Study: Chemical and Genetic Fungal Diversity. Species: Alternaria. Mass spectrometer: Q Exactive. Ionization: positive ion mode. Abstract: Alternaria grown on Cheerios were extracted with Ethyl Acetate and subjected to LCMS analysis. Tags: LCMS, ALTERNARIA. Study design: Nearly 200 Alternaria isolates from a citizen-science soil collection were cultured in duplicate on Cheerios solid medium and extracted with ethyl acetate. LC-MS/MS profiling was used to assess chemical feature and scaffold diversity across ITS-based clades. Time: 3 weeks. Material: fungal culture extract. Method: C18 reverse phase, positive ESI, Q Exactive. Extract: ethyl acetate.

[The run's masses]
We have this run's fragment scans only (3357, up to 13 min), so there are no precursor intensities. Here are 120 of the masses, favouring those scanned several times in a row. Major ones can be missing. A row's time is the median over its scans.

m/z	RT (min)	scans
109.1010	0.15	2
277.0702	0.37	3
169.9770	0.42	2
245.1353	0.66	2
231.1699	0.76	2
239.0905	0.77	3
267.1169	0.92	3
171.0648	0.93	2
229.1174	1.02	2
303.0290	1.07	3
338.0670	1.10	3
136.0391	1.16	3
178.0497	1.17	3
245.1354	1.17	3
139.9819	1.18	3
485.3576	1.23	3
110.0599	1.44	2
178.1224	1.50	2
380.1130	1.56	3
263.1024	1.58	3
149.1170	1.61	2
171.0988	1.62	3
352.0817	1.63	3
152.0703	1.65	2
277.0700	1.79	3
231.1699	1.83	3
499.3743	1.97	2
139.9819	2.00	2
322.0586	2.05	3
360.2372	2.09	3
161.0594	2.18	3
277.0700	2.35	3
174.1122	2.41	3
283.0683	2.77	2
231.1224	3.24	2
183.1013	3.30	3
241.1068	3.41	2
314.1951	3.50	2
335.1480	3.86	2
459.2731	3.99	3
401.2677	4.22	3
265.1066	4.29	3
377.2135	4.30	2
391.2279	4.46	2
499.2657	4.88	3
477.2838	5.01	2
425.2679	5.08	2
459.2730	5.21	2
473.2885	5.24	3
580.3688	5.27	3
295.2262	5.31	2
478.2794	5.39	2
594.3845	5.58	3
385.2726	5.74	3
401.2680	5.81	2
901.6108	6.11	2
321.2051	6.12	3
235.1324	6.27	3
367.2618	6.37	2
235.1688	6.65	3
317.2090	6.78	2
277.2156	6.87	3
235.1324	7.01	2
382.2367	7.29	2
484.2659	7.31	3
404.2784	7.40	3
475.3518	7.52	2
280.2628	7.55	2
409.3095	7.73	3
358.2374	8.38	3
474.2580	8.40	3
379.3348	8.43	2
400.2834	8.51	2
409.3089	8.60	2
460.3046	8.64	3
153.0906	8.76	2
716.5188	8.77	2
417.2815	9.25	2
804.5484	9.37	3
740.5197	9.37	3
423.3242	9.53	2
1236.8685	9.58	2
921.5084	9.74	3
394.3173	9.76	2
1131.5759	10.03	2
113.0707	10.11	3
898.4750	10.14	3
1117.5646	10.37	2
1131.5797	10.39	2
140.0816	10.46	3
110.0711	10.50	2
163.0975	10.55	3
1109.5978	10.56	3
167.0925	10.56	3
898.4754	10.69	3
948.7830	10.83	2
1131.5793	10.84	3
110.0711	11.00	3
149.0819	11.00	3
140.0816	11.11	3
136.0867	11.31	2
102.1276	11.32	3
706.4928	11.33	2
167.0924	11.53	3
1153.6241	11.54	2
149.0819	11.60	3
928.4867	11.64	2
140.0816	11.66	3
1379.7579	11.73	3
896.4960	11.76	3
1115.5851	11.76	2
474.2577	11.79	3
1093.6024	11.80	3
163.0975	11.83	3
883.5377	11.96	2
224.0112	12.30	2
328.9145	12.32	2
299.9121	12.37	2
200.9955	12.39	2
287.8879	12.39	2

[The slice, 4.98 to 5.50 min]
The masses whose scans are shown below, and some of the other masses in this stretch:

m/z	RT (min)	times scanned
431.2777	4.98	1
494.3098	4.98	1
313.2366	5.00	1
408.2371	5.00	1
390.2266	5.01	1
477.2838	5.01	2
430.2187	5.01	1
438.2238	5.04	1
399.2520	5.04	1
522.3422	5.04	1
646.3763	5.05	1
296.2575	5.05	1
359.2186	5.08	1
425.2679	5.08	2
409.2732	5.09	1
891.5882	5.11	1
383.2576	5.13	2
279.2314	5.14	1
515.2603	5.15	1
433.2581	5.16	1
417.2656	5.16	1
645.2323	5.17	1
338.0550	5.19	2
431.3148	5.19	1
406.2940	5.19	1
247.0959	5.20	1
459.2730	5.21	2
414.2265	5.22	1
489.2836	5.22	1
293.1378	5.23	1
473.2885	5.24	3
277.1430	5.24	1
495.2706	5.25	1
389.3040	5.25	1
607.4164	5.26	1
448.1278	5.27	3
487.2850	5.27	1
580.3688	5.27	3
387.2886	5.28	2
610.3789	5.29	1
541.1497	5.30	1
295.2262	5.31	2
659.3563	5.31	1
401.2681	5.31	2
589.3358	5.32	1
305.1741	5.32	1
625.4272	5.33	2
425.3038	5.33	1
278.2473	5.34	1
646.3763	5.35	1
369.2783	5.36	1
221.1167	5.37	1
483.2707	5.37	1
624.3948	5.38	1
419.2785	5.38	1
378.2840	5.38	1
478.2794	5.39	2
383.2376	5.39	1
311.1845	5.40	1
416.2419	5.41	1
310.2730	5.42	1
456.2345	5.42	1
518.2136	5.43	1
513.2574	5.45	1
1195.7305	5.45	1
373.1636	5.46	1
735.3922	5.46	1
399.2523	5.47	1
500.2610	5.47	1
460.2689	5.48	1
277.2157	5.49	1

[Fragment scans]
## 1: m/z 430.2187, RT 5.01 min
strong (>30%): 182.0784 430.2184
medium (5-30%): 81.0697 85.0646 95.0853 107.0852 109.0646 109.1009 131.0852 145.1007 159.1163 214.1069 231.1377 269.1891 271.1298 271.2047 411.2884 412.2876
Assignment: Tentatively Berkedrimane B, CC(=O)NC(C(=O)OC1CCC(C)(C)C2CC=C3C(=O)OCC3(O)C12C)C(C)C or a related isomer (C22H33NO6, [M+Na]+).
Assigned peaks: m/z 81.0697 C6H9+; m/z 85.0646 C5H9O+; m/z 95.0853 C7H11+; m/z 107.0852 C8H11+; m/z 109.0646 C7H9O+; m/z 109.1009 C8H13+; m/z 131.0852 C10H11+; m/z 145.1007 C11H13+; m/z 159.1163 C12H15+; m/z 182.0784 C7H13NNaO3+; m/z 214.1069 C10H16NO4+; m/z 231.1377 C15H19O2+; m/z 269.1891 C19H25O+; m/z 271.1298 C15H20NaO3+; m/z 271.2047 C19H27O+; m/z 430.2184 C22H33NNaO6+ (precursor)
Possible structures for C22H33NO6 [M+Na]+ (probability): Berkedrimane B, CC(=O)NC(C(=O)OC1CCC(C)(C)C2CC=C3C(=O)OCC3(O)C12C)C(C)C, p=0.20; Minioluteumide E, CC(=O)NC(C(=O)OC1CC2C(C)(C)CCC(O)C2(C)C2=C1C(=O)OC2)C(C)C, p=0.04; Minioluteumide D, CC(=O)NC(C(=O)OC1CCC(C)(C)C2CC(O)C3=C(COC3=O)C12C)C(C)C, p=0.03; other, p=0.73

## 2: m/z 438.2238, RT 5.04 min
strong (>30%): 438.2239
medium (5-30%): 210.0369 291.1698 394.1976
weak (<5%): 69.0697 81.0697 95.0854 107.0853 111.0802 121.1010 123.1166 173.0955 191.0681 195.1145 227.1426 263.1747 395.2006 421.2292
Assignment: Ion C24H33NNaO5+, likely [M+Na]+ of C24H33NO5; structure open.
Assigned peaks: m/z 69.0697 C5H9+; m/z 81.0697 C6H9+; m/z 95.0854 C7H11+; m/z 107.0853 C8H11+; m/z 111.0802 C7H11O+; m/z 121.1010 C9H13+; m/z 123.1166 C9H15+; m/z 173.0955 C12H13O+; m/z 191.0681 C9H12NaO3+; m/z 210.0369 C7H9NNaO5+; m/z 227.1426 C16H19O+; m/z 394.1976 C22H29NNaO4+; m/z 438.2239 C24H33NNaO5+ (precursor)

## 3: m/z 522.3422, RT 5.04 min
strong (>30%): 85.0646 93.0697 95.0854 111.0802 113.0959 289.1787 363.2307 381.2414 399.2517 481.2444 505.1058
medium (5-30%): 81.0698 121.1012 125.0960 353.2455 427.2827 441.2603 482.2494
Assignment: By mass alone: 125.0960 C8H13O+, 121.1012 C9H13+, 113.0959 C7H13O+, 111.0802 C7H11O+, 95.0854 C7H11+, 93.0697 C7H9+, 85.0646 C5H9O+, 81.0698 C6H9+. No confident formula. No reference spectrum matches.

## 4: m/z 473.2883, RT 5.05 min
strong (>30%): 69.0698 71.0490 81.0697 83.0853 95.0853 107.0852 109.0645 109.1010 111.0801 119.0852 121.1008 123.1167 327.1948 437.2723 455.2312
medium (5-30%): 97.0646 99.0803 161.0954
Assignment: By mass alone: 123.1167 C9H15+, 121.1008 C9H13+, 119.0852 C9H11+, 111.0801 C7H11O+, 109.1010 C8H13+, 109.0645 C7H9O+, 107.0852 C8H11+, 99.0803 C6H11O+, 97.0646 C6H9O+, 95.0853 C7H11+, 83.0853 C6H11+, 81.0697 C6H9+, 71.0490 C4H7O+, 69.0698 C5H9+. No confident formula. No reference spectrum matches.

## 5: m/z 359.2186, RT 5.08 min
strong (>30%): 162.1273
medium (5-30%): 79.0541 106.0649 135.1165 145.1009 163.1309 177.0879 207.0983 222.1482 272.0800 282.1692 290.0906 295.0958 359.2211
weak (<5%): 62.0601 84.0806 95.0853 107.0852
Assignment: By mass alone: 162.1273 C11H16N+, 145.1009 C11H13+, 135.1165 C10H15+, 106.0649 C7H8N+, 79.0541 C6H7+. No confident formula. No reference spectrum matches.

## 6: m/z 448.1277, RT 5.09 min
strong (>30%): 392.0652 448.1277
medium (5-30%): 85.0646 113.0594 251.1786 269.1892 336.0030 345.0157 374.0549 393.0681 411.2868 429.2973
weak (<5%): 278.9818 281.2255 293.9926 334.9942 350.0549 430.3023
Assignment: Reads as metal adduct ion.

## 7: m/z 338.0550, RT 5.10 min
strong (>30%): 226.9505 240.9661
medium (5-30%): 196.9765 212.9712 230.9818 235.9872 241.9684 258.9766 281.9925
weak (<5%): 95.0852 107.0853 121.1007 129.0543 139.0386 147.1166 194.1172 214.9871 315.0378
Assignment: Reads as inorganic or metal-containing ion.

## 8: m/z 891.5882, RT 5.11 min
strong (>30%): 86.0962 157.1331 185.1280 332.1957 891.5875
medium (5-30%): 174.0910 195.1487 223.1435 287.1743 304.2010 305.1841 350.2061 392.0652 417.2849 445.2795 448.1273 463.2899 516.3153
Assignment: By mass alone: 157.1331 C8H17N2O+, 86.0962 C5H12N+. Often a marker: 86.0962 (leucine or isoleucine immonium); isomers are possible. No confident formula. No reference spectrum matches.

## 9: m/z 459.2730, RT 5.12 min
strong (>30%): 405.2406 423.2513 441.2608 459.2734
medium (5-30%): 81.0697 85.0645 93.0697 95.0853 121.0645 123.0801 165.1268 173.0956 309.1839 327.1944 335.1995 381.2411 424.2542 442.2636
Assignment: Ion C27H39O6+, likely [M+H]+ of C27H38O6; structure open. Likely class: Steroids and steroid derivatives.
Assigned peaks: m/z 81.0697 C6H9+; m/z 85.0645 C5H9O+; m/z 93.0697 C7H9+; m/z 95.0853 C7H11+; m/z 121.0645 C8H9O+; m/z 123.0801 C8H11O+; m/z 165.1268 C11H17O+; m/z 173.0956 C12H13O+; m/z 309.1839 C21H25O2+; m/z 327.1944 C21H27O3+; m/z 381.2411 C25H33O3+; m/z 405.2406 C27H33O3+; m/z 423.2513 C27H35O4+; m/z 459.2734 C27H39O6+ (precursor)

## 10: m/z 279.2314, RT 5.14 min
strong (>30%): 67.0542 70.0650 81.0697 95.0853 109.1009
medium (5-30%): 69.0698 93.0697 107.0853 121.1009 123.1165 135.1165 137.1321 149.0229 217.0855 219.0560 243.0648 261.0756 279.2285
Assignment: By mass alone: 137.1321 C10H17+, 135.1165 C10H15+, 123.1165 C9H15+, 121.1009 C9H13+, 109.1009 C8H13+, 107.0853 C8H11+, 95.0853 C7H11+, 93.0697 C7H9+, 81.0697 C6H9+, 70.0650 C4H8N+, 69.0698 C5H9+, 67.0542 C5H7+. Often a marker: 70.0650 (proline immonium); isomers are possible. No confident formula. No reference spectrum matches.

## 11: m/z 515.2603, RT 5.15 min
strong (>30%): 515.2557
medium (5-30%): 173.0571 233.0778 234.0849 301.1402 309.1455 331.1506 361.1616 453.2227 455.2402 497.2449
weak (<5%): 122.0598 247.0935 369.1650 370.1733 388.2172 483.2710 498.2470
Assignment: Neutral losses: C2H4O2 to 455.2402. By mass alone: 122.0598 C7H8NO+. No confident formula. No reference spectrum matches.

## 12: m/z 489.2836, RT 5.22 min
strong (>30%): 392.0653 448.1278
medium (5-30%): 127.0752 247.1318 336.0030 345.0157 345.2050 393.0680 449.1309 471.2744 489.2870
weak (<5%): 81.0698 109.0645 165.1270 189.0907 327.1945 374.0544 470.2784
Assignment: Ion formula C28H41O7+; adduct and structure open. A better scan would help confirm this. Much of the strong signal is not assigned to this ion.

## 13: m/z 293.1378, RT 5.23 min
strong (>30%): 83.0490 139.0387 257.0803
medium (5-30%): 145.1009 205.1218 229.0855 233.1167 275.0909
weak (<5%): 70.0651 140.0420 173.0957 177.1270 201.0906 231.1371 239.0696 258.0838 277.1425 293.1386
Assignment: Ion C16H21O5+, likely [M+H]+ of C16H20O5; structure open.
Assigned peaks: m/z 83.0490 C5H7O+; m/z 139.0387 C7H7O3+; m/z 145.1009 C11H13+; m/z 173.0957 C12H13O+; m/z 205.1218 C13H17O2+; m/z 229.0855 C14H13O3+; m/z 233.1167 C14H17O3+; m/z 293.1386 C16H21O5+ (precursor)

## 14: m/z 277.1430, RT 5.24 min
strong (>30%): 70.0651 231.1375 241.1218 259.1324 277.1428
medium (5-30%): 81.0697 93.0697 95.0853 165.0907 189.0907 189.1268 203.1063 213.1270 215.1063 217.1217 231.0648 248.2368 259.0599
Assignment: Neutral losses: H2O to 259.1324, 2 H2O to 241.1218, CH2O2 to 231.1375, C2H4O2 to 217.1217. By mass alone: 165.0907 C10H13O2+, 95.0853 C7H11+, 93.0697 C7H9+, 81.0697 C6H9+, 70.0651 C4H8N+. Often a marker: 70.0651 (proline immonium); isomers are possible. No confident formula. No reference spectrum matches.

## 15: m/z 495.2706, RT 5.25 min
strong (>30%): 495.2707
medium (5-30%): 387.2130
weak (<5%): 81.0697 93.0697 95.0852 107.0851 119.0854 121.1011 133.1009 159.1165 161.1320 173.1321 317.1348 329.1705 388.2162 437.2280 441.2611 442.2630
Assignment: Ion C28H40NaO6+, likely [M+Na]+ of C28H40O6; structure open.
Assigned peaks: m/z 81.0697 C6H9+; m/z 93.0697 C7H9+; m/z 95.0852 C7H11+; m/z 107.0851 C8H11+; m/z 119.0854 C9H11+; m/z 121.1011 C9H13+; m/z 133.1009 C10H13+; m/z 159.1165 C12H15+; m/z 161.1320 C12H17+; m/z 173.1321 C13H17+; m/z 317.1348 C16H22NaO5+; m/z 329.1705 C18H26NaO4+; m/z 387.2130 C21H32NaO5+; m/z 437.2280 C25H34NaO5+; m/z 495.2707 C28H40NaO6+ (precursor)

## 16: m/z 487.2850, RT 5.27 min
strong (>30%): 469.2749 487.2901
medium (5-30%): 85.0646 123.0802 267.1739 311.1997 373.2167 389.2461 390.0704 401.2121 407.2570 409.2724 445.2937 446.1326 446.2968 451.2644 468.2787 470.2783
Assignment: Neutral losses: H2O to 469.2749. By mass alone: 123.0802 C8H11O+, 85.0646 C5H9O+. No confident formula. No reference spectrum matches.

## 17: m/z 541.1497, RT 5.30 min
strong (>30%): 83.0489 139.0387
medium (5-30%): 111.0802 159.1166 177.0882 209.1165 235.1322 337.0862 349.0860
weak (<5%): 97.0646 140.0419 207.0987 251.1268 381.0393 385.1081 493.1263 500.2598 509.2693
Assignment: By mass alone: 159.1166 C12H15+, 139.0387 C7H7O3+, 111.0802 C7H11O+, 83.0489 C5H7O+. No confident formula. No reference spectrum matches.

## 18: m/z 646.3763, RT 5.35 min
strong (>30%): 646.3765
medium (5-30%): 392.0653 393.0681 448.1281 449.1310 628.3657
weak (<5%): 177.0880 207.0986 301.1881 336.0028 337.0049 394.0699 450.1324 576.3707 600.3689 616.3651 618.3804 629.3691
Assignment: Ion C31H53N5NaO8+, likely [M+Na]+ of C31H53N5O8; structure open.

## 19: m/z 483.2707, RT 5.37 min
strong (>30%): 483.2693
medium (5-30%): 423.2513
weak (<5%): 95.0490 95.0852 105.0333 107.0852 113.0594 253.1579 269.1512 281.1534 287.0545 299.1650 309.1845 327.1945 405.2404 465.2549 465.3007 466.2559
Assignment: Ion C27H40NaO6+, likely [M+Na]+ of C27H40O6; structure open.
Assigned peaks: m/z 95.0490 C6H7O+; m/z 95.0852 C7H11+; m/z 105.0333 C7H5O+; m/z 107.0852 C8H11+; m/z 113.0594 C6H9O2+; m/z 253.1579 C18H21O+; m/z 269.1512 C16H22NaO2+; m/z 281.1534 C19H21O2+; m/z 309.1845 C21H25O2+; m/z 327.1945 C21H27O3+; m/z 423.2513 C27H35O4+; m/z 483.2693 C27H40NaO6+ (precursor)

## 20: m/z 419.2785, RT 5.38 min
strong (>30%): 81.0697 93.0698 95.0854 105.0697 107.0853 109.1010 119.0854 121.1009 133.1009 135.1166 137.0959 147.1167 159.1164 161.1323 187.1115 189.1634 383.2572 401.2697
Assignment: Ion C25H39O5+, likely [M+H]+ of C25H38O5; structure open.
Assigned peaks: m/z 81.0697 C6H9+; m/z 93.0698 C7H9+; m/z 95.0854 C7H11+; m/z 105.0697 C8H9+; m/z 107.0853 C8H11+; m/z 109.1010 C8H13+; m/z 119.0854 C9H11+; m/z 121.1009 C9H13+; m/z 133.1009 C10H13+; m/z 135.1166 C10H15+; m/z 137.0959 C9H13O+; m/z 147.1167 C11H15+; m/z 159.1164 C12H15+; m/z 161.1323 C12H17+; m/z 187.1115 C13H15O+; m/z 189.1634 C14H21+; m/z 383.2572 C25H35O3+

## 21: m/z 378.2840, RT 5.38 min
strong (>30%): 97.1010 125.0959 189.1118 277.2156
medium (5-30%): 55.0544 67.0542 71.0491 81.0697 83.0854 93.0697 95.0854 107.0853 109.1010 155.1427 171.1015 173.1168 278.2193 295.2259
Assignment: Ion C19H40NO6+, likely [M+NH4]+ of C19H36O6; structure open.
Assigned peaks: m/z 55.0544 C4H7+; m/z 67.0542 C5H7+; m/z 71.0491 C4H7O+; m/z 81.0697 C6H9+; m/z 83.0854 C6H11+; m/z 93.0697 C7H9+; m/z 95.0854 C7H11+; m/z 97.1010 C7H13+; m/z 107.0853 C8H11+; m/z 109.1010 C8H13+; m/z 125.0959 C8H13O+; m/z 155.1427 C10H19O+; m/z 171.1015 C9H15O3+; m/z 173.1168 C9H17O3+; m/z 189.1118 C9H17O4+; m/z 277.2156 C18H29O2+; m/z 295.2259 C18H31O3+

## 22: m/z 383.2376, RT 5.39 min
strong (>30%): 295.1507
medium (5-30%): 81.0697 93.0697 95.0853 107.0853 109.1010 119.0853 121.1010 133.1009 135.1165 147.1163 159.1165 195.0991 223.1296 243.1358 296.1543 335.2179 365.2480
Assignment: By mass alone: 159.1165 C12H15+, 147.1163 C11H15+, 135.1165 C10H15+, 133.1009 C10H13+, 121.1010 C9H13+, 119.0853 C9H11+, 109.1010 C8H13+, 107.0853 C8H11+, 95.0853 C7H11+, 93.0697 C7H9+, 81.0697 C6H9+. No confident formula. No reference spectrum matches.

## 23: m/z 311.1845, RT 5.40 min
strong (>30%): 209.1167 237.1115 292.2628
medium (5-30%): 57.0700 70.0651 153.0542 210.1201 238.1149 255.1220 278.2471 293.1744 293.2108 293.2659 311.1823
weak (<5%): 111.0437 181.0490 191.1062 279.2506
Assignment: Ion C17H27O5+, likely [M+H]+ of C17H26O5; structure open.
Assigned peaks: m/z 57.0700 C4H9+; m/z 153.0542 C8H9O3+; m/z 181.0490 C9H9O4+; m/z 209.1167 C12H17O3+; m/z 237.1115 C13H17O4+; m/z 255.1220 C13H19O5+; m/z 293.1744 C17H25O4+; m/z 311.1823 C17H27O5+ (precursor)

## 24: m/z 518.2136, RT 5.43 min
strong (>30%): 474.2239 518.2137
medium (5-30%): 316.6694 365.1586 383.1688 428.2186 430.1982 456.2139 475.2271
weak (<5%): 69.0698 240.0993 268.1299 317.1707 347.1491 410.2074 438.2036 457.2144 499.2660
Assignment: Ion C28H33NNaO7+, likely [M+Na]+ of C28H33NO7; structure open. Likely class: Cytochalasans.
Assigned peaks: m/z 365.1586 C19H25O7+; m/z 383.1688 C20H26NNaO5+•; m/z 428.2186 C26H31NNaO3+; m/z 430.1982 C25H29NNaO4+; m/z 456.2139 C27H31NNaO4+; m/z 474.2239 C27H33NNaO5+; m/z 518.2137 C28H33NNaO7+ (precursor)

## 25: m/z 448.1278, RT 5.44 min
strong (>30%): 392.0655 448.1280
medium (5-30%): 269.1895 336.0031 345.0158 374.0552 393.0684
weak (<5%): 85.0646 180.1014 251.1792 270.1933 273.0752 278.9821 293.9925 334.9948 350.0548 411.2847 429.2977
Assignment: Reads as metal adduct ion.

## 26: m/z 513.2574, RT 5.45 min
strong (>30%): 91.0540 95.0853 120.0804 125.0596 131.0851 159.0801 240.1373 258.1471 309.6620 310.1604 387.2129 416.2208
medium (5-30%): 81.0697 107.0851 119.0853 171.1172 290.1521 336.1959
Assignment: Elutes with scan 24, and together they fit one molecule, C28H33NO7, as [M+Na]+ there and [M+NH4]+ here. The ion is then C28H37N2O7+.
Assigned peaks: m/z 81.0697 C6H9+; m/z 91.0540 C7H7+; m/z 95.0853 C7H11+; m/z 107.0851 C8H11+; m/z 119.0853 C9H11+; m/z 120.0804 C8H10N+; m/z 125.0596 C7H9O2+; m/z 131.0851 C10H11+; m/z 159.0801 C11H11O+; m/z 171.1172 C13H15+; m/z 240.1373 C16H18NO+; m/z 336.1959 C22H26NO2+; m/z 387.2129 C18H31N2O7+; m/z 416.2208 C27H30NO3+
Possible structures for C28H33NO7 [M+NH4]+ (probability): CC1=C(C)C2C(Cc3ccccc3)NC(=O)C23OC(=O)OC=CC(C)(O)C(=O)C(C)CC=CC3C1O, p=0.20; Cytochalasine, CC1CC=CC2C3OC3(C)C(C)C3C(Cc4ccccc4)NC(=O)C23OC(=O)OC=CC(C)(O)C1=O, p=0.17; other, p=0.63

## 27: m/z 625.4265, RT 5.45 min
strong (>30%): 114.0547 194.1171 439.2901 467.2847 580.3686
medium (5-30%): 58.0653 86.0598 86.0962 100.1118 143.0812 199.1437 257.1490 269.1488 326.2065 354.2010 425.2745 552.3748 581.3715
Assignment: Ion formula probably C31H57N6O7+. Another ion of the same compound would help confirm this.
Assigned peaks: m/z 58.0653 C3H8N+; m/z 86.0598 C4H8NO+; m/z 86.0962 C5H12N+; m/z 100.1118 C6H14N+; m/z 114.0547 C5H8NO2+; m/z 143.0812 C6H11N2O2+; m/z 194.1171 C11H16NO2+; m/z 199.1437 C10H19N2O2+; m/z 257.1490 C12H21N2O4+; m/z 269.1488 C13H21N2O4+; m/z 326.2065 C16H28N3O4+; m/z 354.2010 C17H28N3O5+; m/z 425.2745 C21H37N4O5+; m/z 439.2901 C22H39N4O5+; m/z 467.2847 C23H39N4O6+; m/z 552.3748 C28H50N5O6+; m/z 580.3686 C29H50N5O7+

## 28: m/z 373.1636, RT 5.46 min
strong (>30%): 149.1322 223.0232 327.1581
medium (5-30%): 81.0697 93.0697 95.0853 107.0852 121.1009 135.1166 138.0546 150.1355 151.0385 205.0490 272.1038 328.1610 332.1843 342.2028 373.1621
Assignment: Ion formula probably C21H25O6+. A better scan would help confirm this.
Assigned peaks: m/z 81.0697 C6H9+; m/z 93.0697 C7H9+; m/z 95.0853 C7H11+; m/z 107.0852 C8H11+; m/z 121.1009 C9H13+; m/z 135.1166 C10H15+; m/z 149.1322 C11H17+; m/z 151.0385 C8H7O3+; m/z 205.0490 C11H9O4+; m/z 223.0232 C10H7O6+; m/z 272.1038 C16H16O4+•; m/z 327.1581 C20H23O4+; m/z 373.1621 C21H25O6+ (precursor)

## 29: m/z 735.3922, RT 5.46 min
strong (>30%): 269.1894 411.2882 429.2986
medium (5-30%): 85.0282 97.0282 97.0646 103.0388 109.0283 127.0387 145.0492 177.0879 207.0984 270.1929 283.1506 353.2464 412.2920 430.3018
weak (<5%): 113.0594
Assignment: Ion C39H59O13+, likely [M+H]+ of C39H58O13; structure open.
Assigned peaks: m/z 85.0282 C4H5O2+; m/z 97.0282 C5H5O2+; m/z 97.0646 C6H9O+; m/z 103.0388 C4H7O3+; m/z 109.0283 C6H5O2+; m/z 113.0594 C6H9O2+; m/z 127.0387 C6H7O3+; m/z 145.0492 C6H9O4+; m/z 269.1894 C19H25O+; m/z 353.2464 C24H33O2+; m/z 411.2882 C27H39O3+; m/z 429.2986 C27H41O4+

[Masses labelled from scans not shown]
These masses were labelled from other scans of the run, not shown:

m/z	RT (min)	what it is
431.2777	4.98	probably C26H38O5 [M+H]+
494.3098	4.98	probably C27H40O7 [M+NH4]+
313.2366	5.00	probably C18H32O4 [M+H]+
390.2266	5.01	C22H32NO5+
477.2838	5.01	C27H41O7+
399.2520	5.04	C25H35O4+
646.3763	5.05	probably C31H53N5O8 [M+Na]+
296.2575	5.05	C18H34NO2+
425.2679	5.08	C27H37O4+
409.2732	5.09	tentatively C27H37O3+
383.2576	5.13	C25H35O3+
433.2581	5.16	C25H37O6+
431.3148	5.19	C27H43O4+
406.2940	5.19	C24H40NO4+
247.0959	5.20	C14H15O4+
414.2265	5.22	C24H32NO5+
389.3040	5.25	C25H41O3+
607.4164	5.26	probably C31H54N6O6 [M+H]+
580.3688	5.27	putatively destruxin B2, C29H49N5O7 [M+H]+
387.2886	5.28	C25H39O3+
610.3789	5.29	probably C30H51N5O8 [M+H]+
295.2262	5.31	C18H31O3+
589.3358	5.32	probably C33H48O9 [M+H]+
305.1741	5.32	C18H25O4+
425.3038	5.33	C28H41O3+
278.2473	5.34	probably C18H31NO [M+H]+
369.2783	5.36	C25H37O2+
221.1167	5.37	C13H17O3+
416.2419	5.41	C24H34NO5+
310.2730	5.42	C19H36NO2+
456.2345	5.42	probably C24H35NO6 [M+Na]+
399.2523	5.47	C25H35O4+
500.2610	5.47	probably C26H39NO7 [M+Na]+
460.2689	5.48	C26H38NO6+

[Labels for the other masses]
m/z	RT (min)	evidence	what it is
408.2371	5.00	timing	probably [M+H]+ of the molecule that gives 430.2187 (tentatively Berkedrimane B or an isomer)
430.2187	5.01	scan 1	tentatively Berkedrimane B or an isomer, C22H33NO6 [M+Na]+
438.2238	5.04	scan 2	probably C24H33NO5 [M+Na]+
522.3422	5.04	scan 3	no label
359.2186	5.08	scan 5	no label
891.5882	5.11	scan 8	no label
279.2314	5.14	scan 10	no label
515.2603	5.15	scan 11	no label
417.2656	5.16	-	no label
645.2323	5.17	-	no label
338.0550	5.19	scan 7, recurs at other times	probably an inorganic or metal-containing ion (perhaps background, or a peak's tail)
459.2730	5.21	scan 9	probably C27H38O6 [M+H]+
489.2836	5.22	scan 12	probably C28H41O7+ (the spectrum may be mixed)
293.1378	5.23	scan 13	probably C16H20O5 [M+H]+
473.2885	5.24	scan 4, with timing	probably [M+H]+ of the molecule that gives 495.2706 (C28H40O6)
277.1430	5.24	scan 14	no label
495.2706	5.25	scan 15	probably C28H40O6 [M+Na]+
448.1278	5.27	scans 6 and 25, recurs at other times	probably a metal adduct ion (perhaps background, or a peak's tail)
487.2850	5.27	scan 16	no label
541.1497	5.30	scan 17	no label
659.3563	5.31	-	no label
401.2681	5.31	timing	probably [M+H-H2O]+ of the molecule that gives 419.2785 (C25H38O5)
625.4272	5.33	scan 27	tentatively C31H57N6O7+
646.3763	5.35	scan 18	probably C31H53N5O8 [M+Na]+
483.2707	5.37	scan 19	probably C27H40O6 [M+Na]+
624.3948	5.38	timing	probably [M+H]+ of the molecule that gives 646.3763 (C31H53N5O8)
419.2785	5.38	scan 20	probably C25H38O5 [M+H]+
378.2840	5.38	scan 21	probably C19H36O6 [M+NH4]+
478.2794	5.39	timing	probably [M+H]+ of the molecule that gives 500.2610 (C26H39NO7)
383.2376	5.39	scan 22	no label
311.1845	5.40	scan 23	probably C17H26O5 [M+H]+
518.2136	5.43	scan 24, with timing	probably [M+Na]+ of the molecule that gives 513.2574 (C28H33NO7)
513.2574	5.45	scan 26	probably C28H33NO7 [M+NH4]+
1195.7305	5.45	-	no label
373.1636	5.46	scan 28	tentatively C21H25O6+
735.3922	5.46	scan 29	probably C39H58O13 [M+H]+
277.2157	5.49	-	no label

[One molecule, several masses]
- At 5.01 min, 2 masses probably come from one molecule, tentatively Berkedrimane B or an isomer (C22H33NO6): 430.2187 [M+Na]+ and 408.2371 [M+H]+.
- At 5.25 min, 2 masses probably come from one molecule, C28H40O6: 495.2706 [M+Na]+ and 473.2885 [M+H]+.
- At 5.35 min, 2 masses probably come from one molecule, C31H53N5O8: 646.3763 [M+Na]+ and 624.3948 [M+H]+.
- At 5.38 min, 2 masses probably come from one molecule, C25H38O5: 419.2785 [M+H]+ and 401.2681 [M+H-H2O]+.
- At 5.45 min, 2 masses probably come from one molecule, C28H33NO7: 513.2574 [M+NH4]+ and 518.2136 [M+Na]+.
- At 5.47 min, 2 masses probably come from one molecule, C26H39NO7: 500.2610 [M+Na]+ and 478.2794 [M+H]+.